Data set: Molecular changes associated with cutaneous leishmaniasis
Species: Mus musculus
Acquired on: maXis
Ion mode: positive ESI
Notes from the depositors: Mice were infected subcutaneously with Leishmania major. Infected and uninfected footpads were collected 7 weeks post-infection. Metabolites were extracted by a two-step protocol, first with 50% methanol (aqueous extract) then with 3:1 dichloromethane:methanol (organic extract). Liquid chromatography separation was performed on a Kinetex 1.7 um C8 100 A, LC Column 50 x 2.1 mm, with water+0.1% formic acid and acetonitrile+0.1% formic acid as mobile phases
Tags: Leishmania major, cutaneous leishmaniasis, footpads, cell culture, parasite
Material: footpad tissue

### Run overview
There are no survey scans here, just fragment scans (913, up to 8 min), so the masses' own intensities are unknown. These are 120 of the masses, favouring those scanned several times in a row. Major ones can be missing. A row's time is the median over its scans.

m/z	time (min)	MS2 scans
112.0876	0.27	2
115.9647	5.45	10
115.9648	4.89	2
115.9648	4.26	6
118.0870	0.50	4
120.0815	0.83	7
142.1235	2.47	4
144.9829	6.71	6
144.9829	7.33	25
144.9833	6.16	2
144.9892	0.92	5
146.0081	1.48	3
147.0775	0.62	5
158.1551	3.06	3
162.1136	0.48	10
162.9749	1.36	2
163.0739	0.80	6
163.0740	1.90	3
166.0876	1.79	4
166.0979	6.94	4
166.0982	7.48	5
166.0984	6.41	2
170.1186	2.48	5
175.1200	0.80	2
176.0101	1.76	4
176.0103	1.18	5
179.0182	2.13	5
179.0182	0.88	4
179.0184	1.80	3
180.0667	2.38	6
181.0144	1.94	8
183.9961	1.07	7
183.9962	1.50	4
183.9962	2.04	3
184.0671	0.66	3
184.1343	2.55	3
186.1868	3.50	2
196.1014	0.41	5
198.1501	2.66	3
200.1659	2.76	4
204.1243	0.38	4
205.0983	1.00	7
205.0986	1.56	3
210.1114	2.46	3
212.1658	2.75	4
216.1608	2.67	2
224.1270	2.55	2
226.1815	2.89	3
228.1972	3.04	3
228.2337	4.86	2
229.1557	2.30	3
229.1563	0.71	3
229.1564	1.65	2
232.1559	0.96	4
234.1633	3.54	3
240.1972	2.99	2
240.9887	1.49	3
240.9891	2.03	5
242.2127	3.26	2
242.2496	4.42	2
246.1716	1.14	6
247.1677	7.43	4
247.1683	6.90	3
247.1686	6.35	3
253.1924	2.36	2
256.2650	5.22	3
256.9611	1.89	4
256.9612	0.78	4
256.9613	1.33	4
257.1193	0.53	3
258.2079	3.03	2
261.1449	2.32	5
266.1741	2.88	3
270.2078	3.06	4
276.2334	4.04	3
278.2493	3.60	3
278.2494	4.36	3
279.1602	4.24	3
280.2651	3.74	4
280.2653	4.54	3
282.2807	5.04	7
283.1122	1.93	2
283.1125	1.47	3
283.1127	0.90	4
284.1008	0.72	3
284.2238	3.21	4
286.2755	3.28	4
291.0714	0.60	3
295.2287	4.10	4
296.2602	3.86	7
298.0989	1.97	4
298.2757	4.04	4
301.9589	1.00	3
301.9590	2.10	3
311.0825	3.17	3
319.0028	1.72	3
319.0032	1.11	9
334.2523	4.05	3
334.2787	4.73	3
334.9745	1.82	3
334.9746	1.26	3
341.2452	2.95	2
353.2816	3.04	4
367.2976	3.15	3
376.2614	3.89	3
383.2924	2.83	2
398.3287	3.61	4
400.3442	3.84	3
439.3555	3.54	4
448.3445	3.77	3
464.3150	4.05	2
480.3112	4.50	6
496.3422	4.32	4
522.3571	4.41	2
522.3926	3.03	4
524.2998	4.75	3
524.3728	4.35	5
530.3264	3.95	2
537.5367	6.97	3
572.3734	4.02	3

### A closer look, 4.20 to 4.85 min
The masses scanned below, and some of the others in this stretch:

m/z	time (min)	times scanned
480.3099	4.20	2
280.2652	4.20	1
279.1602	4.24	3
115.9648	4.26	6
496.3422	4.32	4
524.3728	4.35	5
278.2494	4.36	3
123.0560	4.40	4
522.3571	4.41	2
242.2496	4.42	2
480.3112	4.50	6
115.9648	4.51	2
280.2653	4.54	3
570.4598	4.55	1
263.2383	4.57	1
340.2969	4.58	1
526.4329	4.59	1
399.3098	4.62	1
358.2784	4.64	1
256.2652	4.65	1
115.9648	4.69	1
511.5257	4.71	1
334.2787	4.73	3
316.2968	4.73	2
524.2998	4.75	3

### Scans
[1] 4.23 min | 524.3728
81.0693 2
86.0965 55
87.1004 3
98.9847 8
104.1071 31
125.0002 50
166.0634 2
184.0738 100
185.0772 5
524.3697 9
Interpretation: lysophosphatidylcholine; LPC 18:0; C26H54NO7P; [M+H]+.
Annotated peaks: m/z 524.3697 C26H55NO7P+ precursor | m/z 184.0738 C5H15NO4P+ | m/z 125.0002 C2H6O4P+ | m/z 104.1071 C5H14NO+ | m/z 98.9847 H4O4P+ | m/z 86.0965 C5H12N+

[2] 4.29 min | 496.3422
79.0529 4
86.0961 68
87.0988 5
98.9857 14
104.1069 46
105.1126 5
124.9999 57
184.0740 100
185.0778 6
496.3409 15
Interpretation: [M+H]+ of LPC 16:0, C24H50NO7P (rule-based lipid annotation).
Annotated peaks: m/z 496.3409 C24H51NO7P+ precursor | m/z 184.0740 C5H15NO4P+ | m/z 124.9999 C2H6O4P+ | m/z 104.1069 C5H14NO+ | m/z 98.9857 H4O4P+ | m/z 86.0961 C5H12N+

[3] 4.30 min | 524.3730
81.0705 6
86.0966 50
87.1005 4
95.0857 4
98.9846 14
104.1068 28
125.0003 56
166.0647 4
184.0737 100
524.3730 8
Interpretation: lysophosphatidylcholine; LPC 18:0; C26H54NO7P; [M+H]+.
Annotated peaks: m/z 524.3730 C26H55NO7P+ precursor | m/z 184.0737 C5H15NO4P+ | m/z 125.0003 C2H6O4P+ | m/z 104.1068 C5H14NO+ | m/z 98.9846 H4O4P+ | m/z 95.0857 C7H11+ | m/z 86.0966 C5H12N+ | m/z 81.0705 C6H9+

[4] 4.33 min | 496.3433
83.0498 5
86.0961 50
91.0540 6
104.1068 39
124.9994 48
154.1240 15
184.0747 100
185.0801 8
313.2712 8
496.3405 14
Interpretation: Fragments are those of a lysophosphatidylcholine. Mass fits LPC 16:0, C24H50NO7P, as [M+H]+.
Annotated peaks: m/z 496.3405 C24H51NO7P+ precursor | m/z 313.2712 C19H37O3+ | m/z 154.1240 C9H16NO+ | m/z 124.9994 C2H6O4P+ | m/z 104.1068 C5H14NO+ | m/z 91.0540 C7H7+ | m/z 86.0961 C5H12N+ | m/z 83.0498 C5H7O+

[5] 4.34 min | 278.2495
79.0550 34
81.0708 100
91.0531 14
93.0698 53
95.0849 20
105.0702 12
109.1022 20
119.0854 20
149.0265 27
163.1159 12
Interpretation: Best ion formula, uncertain: C18H32NO+. Confidence 0.54.
Annotated peaks: m/z 119.0854 C9H11+ | m/z 109.1022 C8H13+ | m/z 105.0702 C8H9+ | m/z 95.0849 C7H11+ | m/z 93.0698 C7H9+ | m/z 91.0531 C7H7+ | m/z 81.0708 C6H9+ | m/z 79.0550 C6H7+

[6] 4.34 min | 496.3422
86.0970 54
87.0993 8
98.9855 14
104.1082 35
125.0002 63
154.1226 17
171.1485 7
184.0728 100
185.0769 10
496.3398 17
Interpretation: lysophosphatidylcholine; LPC 16:0; C24H50NO7P; [M+H]+.
Annotated peaks: m/z 496.3398 C24H51NO7P+ precursor | m/z 184.0728 C5H15NO4P+ | m/z 154.1226 C9H16NO+ | m/z 125.0002 C2H6O4P+ | m/z 104.1082 C5H14NO+ | m/z 98.9855 H4O4P+ | m/z 86.0970 C5H12N+

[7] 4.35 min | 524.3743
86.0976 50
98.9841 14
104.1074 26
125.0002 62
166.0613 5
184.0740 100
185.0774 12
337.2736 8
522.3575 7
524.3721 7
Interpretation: LPC 18:0, C26H54NO7P, [M+H]+; lysophosphatidylcholine by its class-specific fragments.
Annotated peaks: m/z 524.3721 C26H55NO7P+ precursor | m/z 184.0740 C5H15NO4P+ | m/z 166.0613 C5H13NO3P+ | m/z 125.0002 C2H6O4P+ | m/z 104.1074 C5H14NO+ | m/z 98.9841 H4O4P+ | m/z 86.0976 C5H12N+

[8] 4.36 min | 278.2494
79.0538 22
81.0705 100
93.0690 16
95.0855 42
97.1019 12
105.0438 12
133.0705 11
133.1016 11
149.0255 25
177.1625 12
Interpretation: Best ion formula, uncertain: C18H32NO+. Confidence 0.57.
Annotated peaks: m/z 177.1625 C13H21+ | m/z 133.1016 C10H13+ | m/z 97.1019 C7H13+ | m/z 95.0855 C7H11+ | m/z 93.0690 C7H9+ | m/z 81.0705 C6H9+ | m/z 79.0538 C6H7+

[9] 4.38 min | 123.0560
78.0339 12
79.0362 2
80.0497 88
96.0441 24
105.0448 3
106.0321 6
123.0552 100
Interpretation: Nicotinamide, NC(=O)c1cccnc1; C6H6N2O, [M+H]+. No standard was run. Confidence 0.90. Class: Pyridines and derivatives.
Structure candidates for C6H6N2O [M+H]+, most likely first: Nicotinamide, NC(=O)c1cccnc1, p=0.90 | something else, p=0.10
Annotated peaks: m/z 123.0552 C6H7N2O+ precursor | m/z 96.0441 C5H6NO+ (HCN lost) | m/z 80.0497 C5H6N+ (HNCO lost) | m/z 78.0339 C5H4N+ (CH3NO lost)

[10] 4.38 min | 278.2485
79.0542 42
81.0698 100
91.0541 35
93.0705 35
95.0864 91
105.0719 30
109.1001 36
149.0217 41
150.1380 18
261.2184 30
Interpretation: Best ion formula, uncertain: C18H32NO+. Confidence 0.83.
Annotated peaks: m/z 109.1001 C8H13+ | m/z 95.0864 C7H11+ | m/z 93.0705 C7H9+ | m/z 91.0541 C7H7+ | m/z 81.0698 C6H9+ | m/z 79.0542 C6H7+

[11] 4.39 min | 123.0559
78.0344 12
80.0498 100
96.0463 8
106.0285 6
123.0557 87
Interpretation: Likely Nicotinamide, NC(=O)c1cccnc1 (C6H6N2O, [M+H]+). Confidence 0.90.
Structure candidates for C6H6N2O [M+H]+, most likely first: Nicotinamide, NC(=O)c1cccnc1, p=0.90 | something else, p=0.10
Annotated peaks: m/z 123.0557 C6H7N2O+ precursor | m/z 106.0285 C6H4NO+ (NH3 lost) | m/z 80.0498 C5H6N+ (HNCO lost) | m/z 78.0344 C5H4N+ (CH3NO lost)

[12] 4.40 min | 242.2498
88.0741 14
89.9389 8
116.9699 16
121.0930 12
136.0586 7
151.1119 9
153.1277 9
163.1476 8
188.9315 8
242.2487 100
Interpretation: Best ion formula, uncertain: C15H32NO+. This scan alone may not settle the call.

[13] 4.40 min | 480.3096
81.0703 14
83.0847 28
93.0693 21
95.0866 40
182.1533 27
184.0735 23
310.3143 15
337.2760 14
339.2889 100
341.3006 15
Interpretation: Best ion formula, uncertain: C23H47NO7P+. Confidence 0.86.
Annotated peaks: m/z 339.2889 C21H39O3+ | m/z 337.2760 C21H37O3+ | m/z 184.0735 C5H15NO4P+ | m/z 182.1533 C11H20NO+ | m/z 95.0866 C7H11+ | m/z 93.0693 C7H9+ | m/z 83.0847 C6H11+ | m/z 81.0703 C6H9+

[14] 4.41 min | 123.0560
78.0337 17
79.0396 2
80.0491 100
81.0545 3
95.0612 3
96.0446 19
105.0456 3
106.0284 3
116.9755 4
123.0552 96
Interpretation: Nicotinamide, NC(=O)c1cccnc1; C6H6N2O, [M+H]+. No standard was run. Confidence 0.90.
Structure candidates for C6H6N2O [M+H]+, most likely first: Nicotinamide, NC(=O)c1cccnc1, p=0.90 | something else, p=0.10
Annotated peaks: m/z 123.0552 C6H7N2O+ precursor | m/z 96.0446 C5H6NO+ (HCN lost) | m/z 80.0491 C5H6N+ (HNCO lost) | m/z 78.0337 C5H4N+ (CH3NO lost)

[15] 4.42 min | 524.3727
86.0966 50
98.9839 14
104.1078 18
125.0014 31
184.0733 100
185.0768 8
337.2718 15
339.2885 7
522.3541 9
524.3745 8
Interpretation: [M+H]+ of LPC 18:0, C26H54NO7P (rule-based lipid annotation).
Annotated peaks: m/z 524.3745 C26H55NO7P+ precursor | m/z 339.2885 C21H39O3+ | m/z 184.0733 C5H15NO4P+ | m/z 125.0014 C2H6O4P+ | m/z 104.1078 C5H14NO+ | m/z 98.9839 H4O4P+ | m/z 86.0966 C5H12N+

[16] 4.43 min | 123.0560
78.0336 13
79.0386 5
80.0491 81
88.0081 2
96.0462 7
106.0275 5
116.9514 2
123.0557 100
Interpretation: Likely Nicotinamide, NC(=O)c1cccnc1 (C6H6N2O, [M+H]+). Confidence 0.89. Class: Pyridines and derivatives.
Structure candidates for C6H6N2O [M+H]+, most likely first: Nicotinamide, NC(=O)c1cccnc1, p=0.89 | something else, p=0.11
Annotated peaks: m/z 123.0557 C6H7N2O+ precursor | m/z 106.0275 C6H4NO+ (NH3 lost) | m/z 96.0462 C5H6NO+ (HCN lost) | m/z 80.0491 C5H6N+ (HNCO lost) | m/z 78.0336 C5H4N+ (CH3NO lost)

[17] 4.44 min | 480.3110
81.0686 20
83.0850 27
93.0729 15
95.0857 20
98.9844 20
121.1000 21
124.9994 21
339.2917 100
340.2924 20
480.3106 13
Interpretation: lysophosphatidylethanolamine; LPE 18:1; C23H46NO7P; [M+H]+.
Annotated peaks: m/z 480.3106 C23H47NO7P+ precursor | m/z 339.2917 C21H39O3+ | m/z 121.1000 C9H13+ | m/z 98.9844 H4O4P+ | m/z 95.0857 C7H11+ | m/z 83.0850 C6H11+ | m/z 81.0686 C6H9+

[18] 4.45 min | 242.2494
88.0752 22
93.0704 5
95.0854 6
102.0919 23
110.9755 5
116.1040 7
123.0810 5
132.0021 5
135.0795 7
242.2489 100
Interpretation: Best ion formula, uncertain: C15H32NO+.

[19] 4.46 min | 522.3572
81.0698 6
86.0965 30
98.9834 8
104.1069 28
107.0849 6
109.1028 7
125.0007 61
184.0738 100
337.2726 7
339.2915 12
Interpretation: [M+H]+ of LPC 18:1, C26H52NO7P (rule-based lipid annotation).
Annotated peaks: m/z 339.2915 C21H39O3+ | m/z 337.2726 C21H37O3+ | m/z 184.0738 C5H15NO4P+ | m/z 125.0007 C2H6O4P+ | m/z 109.1028 C8H13+ | m/z 107.0849 C8H11+ | m/z 104.1069 C5H14NO+ | m/z 98.9834 H4O4P+ | m/z 86.0965 C5H12N+ | m/z 81.0698 C6H9+

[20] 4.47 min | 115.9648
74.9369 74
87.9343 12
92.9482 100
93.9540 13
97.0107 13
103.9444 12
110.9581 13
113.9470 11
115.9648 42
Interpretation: Likely inorganic or metal-containing ion. Confidence 0.80.

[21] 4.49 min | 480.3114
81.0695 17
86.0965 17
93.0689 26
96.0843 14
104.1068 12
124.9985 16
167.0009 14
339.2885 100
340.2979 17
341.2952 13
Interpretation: Best ion formula, uncertain: C23H47NO7P+. Confidence 0.81.
Annotated peaks: m/z 339.2885 C21H39O3+ | m/z 124.9985 C2H6O4P+ | m/z 104.1068 C5H14NO+ | m/z 93.0689 C7H9+ | m/z 86.0965 C5H12N+ | m/z 81.0695 C6H9+

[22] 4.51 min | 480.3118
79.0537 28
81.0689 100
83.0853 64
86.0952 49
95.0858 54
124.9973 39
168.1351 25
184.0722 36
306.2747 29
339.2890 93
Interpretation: Best ion formula, uncertain: C23H47NO7P+. Confidence 0.58. Class: Glycerophospholipids.
Annotated peaks: m/z 339.2890 C21H39O3+ | m/z 184.0722 C5H15NO4P+ | m/z 95.0858 C7H11+ | m/z 86.0952 C5H12N+ | m/z 83.0853 C6H11+ | m/z 81.0689 C6H9+ | m/z 79.0537 C6H7+

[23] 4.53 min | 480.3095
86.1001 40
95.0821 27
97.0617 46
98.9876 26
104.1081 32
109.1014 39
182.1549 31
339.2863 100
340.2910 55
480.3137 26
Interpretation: Fragments are those of a lysophosphatidylethanolamine. Mass fits LPE 18:1, C23H46NO7P, as [M+H]+.
Annotated peaks: m/z 480.3137 C23H47NO7P+ precursor | m/z 182.1549 C11H20NO+ | m/z 109.1014 C8H13+

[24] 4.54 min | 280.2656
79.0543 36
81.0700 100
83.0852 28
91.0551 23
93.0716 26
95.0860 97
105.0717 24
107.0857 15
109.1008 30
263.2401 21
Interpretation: The ion is C18H34NO+. Confidence 0.99.
Annotated peaks: m/z 263.2401 C18H31O+ (NH3 lost) | m/z 109.1008 C8H13+ | m/z 107.0857 C8H11+ | m/z 105.0717 C8H9+ | m/z 95.0860 C7H11+ | m/z 93.0716 C7H9+ | m/z 91.0551 C7H7+ | m/z 83.0852 C6H11+ | m/z 81.0700 C6H9+ | m/z 79.0543 C6H7+

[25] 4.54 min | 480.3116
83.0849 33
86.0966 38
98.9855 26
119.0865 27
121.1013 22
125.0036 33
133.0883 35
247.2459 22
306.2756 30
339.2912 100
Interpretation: Best ion formula, uncertain: C23H47NO7P+. Confidence 0.58. Class: Glycerophospholipids.
Annotated peaks: m/z 339.2912 C21H39O3+ | m/z 121.1013 C9H13+ | m/z 119.0865 C9H11+ | m/z 98.9855 H4O4P+ | m/z 86.0966 C5H12N+ | m/z 83.0849 C6H11+

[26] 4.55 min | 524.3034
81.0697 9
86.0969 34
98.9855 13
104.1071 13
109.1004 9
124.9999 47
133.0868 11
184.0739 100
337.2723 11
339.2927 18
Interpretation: A weak lead: LPS 18:1, C24H46NO9P, [M+H]+. Confidence 0.65.
Annotated peaks: m/z 339.2927 C21H39O3+ | m/z 337.2723 C21H37O3+ | m/z 184.0739 C5H15NO4P+ | m/z 133.0868 C6H13O3+ | m/z 124.9999 C2H6O4P+ | m/z 109.1004 C8H13+ | m/z 104.1071 C5H14NO+ | m/z 98.9855 H4O4P+ | m/z 86.0969 C5H12N+ | m/z 81.0697 C6H9+

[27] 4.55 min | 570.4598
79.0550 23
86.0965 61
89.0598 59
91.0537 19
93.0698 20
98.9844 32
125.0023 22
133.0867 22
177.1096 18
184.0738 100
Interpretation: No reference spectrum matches. No confident formula. Low-mass fragments fit 89.0598 C4H9O2+, 86.0965 C5H12N+, 79.0550 C6H7+. Commonly read as 89.0598 (polyethylene glycol unit), though other structures fit.

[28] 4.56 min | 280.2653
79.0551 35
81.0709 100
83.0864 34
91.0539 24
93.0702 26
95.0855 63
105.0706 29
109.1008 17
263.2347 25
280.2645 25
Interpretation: The ion is C18H34NO+. Confidence 0.99.
Annotated peaks: m/z 280.2645 C18H34NO+ precursor | m/z 263.2347 C18H31O+ (NH3 lost) | m/z 109.1008 C8H13+ | m/z 105.0706 C8H9+ | m/z 95.0855 C7H11+ | m/z 93.0702 C7H9+ | m/z 91.0539 C7H7+ | m/z 83.0864 C6H11+ | m/z 81.0709 C6H9+ | m/z 79.0551 C6H7+

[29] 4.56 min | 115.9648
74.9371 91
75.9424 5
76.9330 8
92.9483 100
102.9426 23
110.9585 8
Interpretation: Likely inorganic or metal-containing ion. Confidence 0.80.

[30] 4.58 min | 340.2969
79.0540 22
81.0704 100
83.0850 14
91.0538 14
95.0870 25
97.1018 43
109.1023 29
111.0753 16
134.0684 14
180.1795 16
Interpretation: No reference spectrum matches. Tentative formulas, best first: C19H38N3O2+, score 0.22. Low-mass fragments fit 109.1023 C8H13+, 97.1018 C7H13+, 95.0870 C7H11+, 83.0850 C6H11+, 81.0704 C6H9+.

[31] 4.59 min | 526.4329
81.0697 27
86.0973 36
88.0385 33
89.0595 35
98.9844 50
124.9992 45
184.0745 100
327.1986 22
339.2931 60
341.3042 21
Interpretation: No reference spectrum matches. No confident formula. Low-mass fragments fit 89.0595 C4H9O2+, 88.0385 C3H6NO2+, 86.0973 C5H12N+. Commonly read as 89.0595 (polyethylene glycol unit), though other structures fit.

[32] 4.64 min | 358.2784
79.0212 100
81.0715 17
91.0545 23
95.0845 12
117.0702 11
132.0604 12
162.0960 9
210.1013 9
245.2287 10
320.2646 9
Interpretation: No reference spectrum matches. Tentative formulas, best first: C20H40NO2S+, score 0.41. Low-mass fragments fit 81.0715 C6H9+.

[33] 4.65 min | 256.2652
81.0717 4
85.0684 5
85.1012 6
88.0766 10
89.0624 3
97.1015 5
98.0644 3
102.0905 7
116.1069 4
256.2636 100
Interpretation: Best ion formula, uncertain: C16H34NO+. May be an in-source fragment.

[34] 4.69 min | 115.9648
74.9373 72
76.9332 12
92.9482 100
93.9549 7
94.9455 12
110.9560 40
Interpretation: Likely inorganic or metal-containing ion. Confidence 0.80.

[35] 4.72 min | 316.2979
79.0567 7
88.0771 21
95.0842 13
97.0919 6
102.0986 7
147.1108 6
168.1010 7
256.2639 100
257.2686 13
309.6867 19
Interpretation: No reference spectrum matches. Tentative formulas, best first: C17H38N3O2+, score 0.09. Low-mass fragments fit 88.0771 C4H10NO+.

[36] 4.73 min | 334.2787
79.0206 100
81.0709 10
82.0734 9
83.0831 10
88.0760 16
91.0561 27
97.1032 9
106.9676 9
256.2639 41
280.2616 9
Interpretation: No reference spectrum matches. No confident formula. Low-mass fragments fit 88.0760 C4H10NO+, 81.0709 C6H9+.

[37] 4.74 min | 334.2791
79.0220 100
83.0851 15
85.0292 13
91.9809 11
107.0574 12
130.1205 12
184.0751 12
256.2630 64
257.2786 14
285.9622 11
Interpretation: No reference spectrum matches. No confident formula. Low-mass fragments fit 85.0292 C4H5O2+, 83.0851 C6H11+.

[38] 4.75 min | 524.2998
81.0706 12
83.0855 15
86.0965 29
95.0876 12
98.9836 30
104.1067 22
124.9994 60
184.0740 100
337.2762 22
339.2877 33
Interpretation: A weak lead: LPS 18:1, C24H46NO9P, [M+H]+. Confidence 0.64.
Annotated peaks: m/z 339.2877 C21H39O3+ | m/z 337.2762 C21H37O3+ | m/z 184.0740 C5H15NO4P+ | m/z 124.9994 C2H6O4P+ | m/z 104.1067 C5H14NO+ | m/z 98.9836 H4O4P+ | m/z 86.0965 C5H12N+ | m/z 83.0855 C6H11+ | m/z 81.0706 C6H9+

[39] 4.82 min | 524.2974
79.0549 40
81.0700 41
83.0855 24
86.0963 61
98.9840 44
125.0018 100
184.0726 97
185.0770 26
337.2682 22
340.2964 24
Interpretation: A weak lead: LPS 18:1, C24H46NO9P, [M+H]+. Confidence 0.65.
Annotated peaks: m/z 184.0726 C5H15NO4P+ | m/z 98.9840 H4O4P+ | m/z 86.0963 C5H12N+ | m/z 83.0855 C6H11+ | m/z 81.0700 C6H9+ | m/z 79.0549 C6H7+

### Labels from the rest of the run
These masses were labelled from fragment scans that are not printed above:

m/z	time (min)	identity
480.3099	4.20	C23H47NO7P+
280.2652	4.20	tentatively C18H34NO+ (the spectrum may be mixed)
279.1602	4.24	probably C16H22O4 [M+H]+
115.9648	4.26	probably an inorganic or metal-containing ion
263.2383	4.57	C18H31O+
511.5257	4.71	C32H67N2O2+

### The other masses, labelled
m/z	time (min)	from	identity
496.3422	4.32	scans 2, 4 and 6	LPC 16:0, C24H50NO7P [M+H]+
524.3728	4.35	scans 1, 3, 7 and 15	LPC 18:0, C26H54NO7P [M+H]+
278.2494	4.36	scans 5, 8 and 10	tentatively C18H32NO+
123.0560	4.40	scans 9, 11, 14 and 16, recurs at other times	Nicotinamide, C6H6N2O [M+H]+ (perhaps background, or a peak's tail)
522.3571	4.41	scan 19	LPC 18:1, C26H52NO7P [M+H]+
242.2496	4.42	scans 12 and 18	tentatively C15H32NO+
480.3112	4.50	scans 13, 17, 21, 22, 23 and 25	LPE 18:1, C23H46NO7P [M+H]+
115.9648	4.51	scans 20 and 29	probably an inorganic or metal-containing ion
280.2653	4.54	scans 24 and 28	C18H34NO+
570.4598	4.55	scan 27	unknown
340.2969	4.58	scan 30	unknown
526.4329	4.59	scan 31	unknown
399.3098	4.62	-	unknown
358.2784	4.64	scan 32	unknown
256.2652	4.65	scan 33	tentatively C16H34NO+
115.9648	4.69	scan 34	probably an inorganic or metal-containing ion
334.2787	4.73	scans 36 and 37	unknown
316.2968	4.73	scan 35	unknown
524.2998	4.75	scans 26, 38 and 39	tentatively LPS 18:1, C24H46NO9P [M+H]+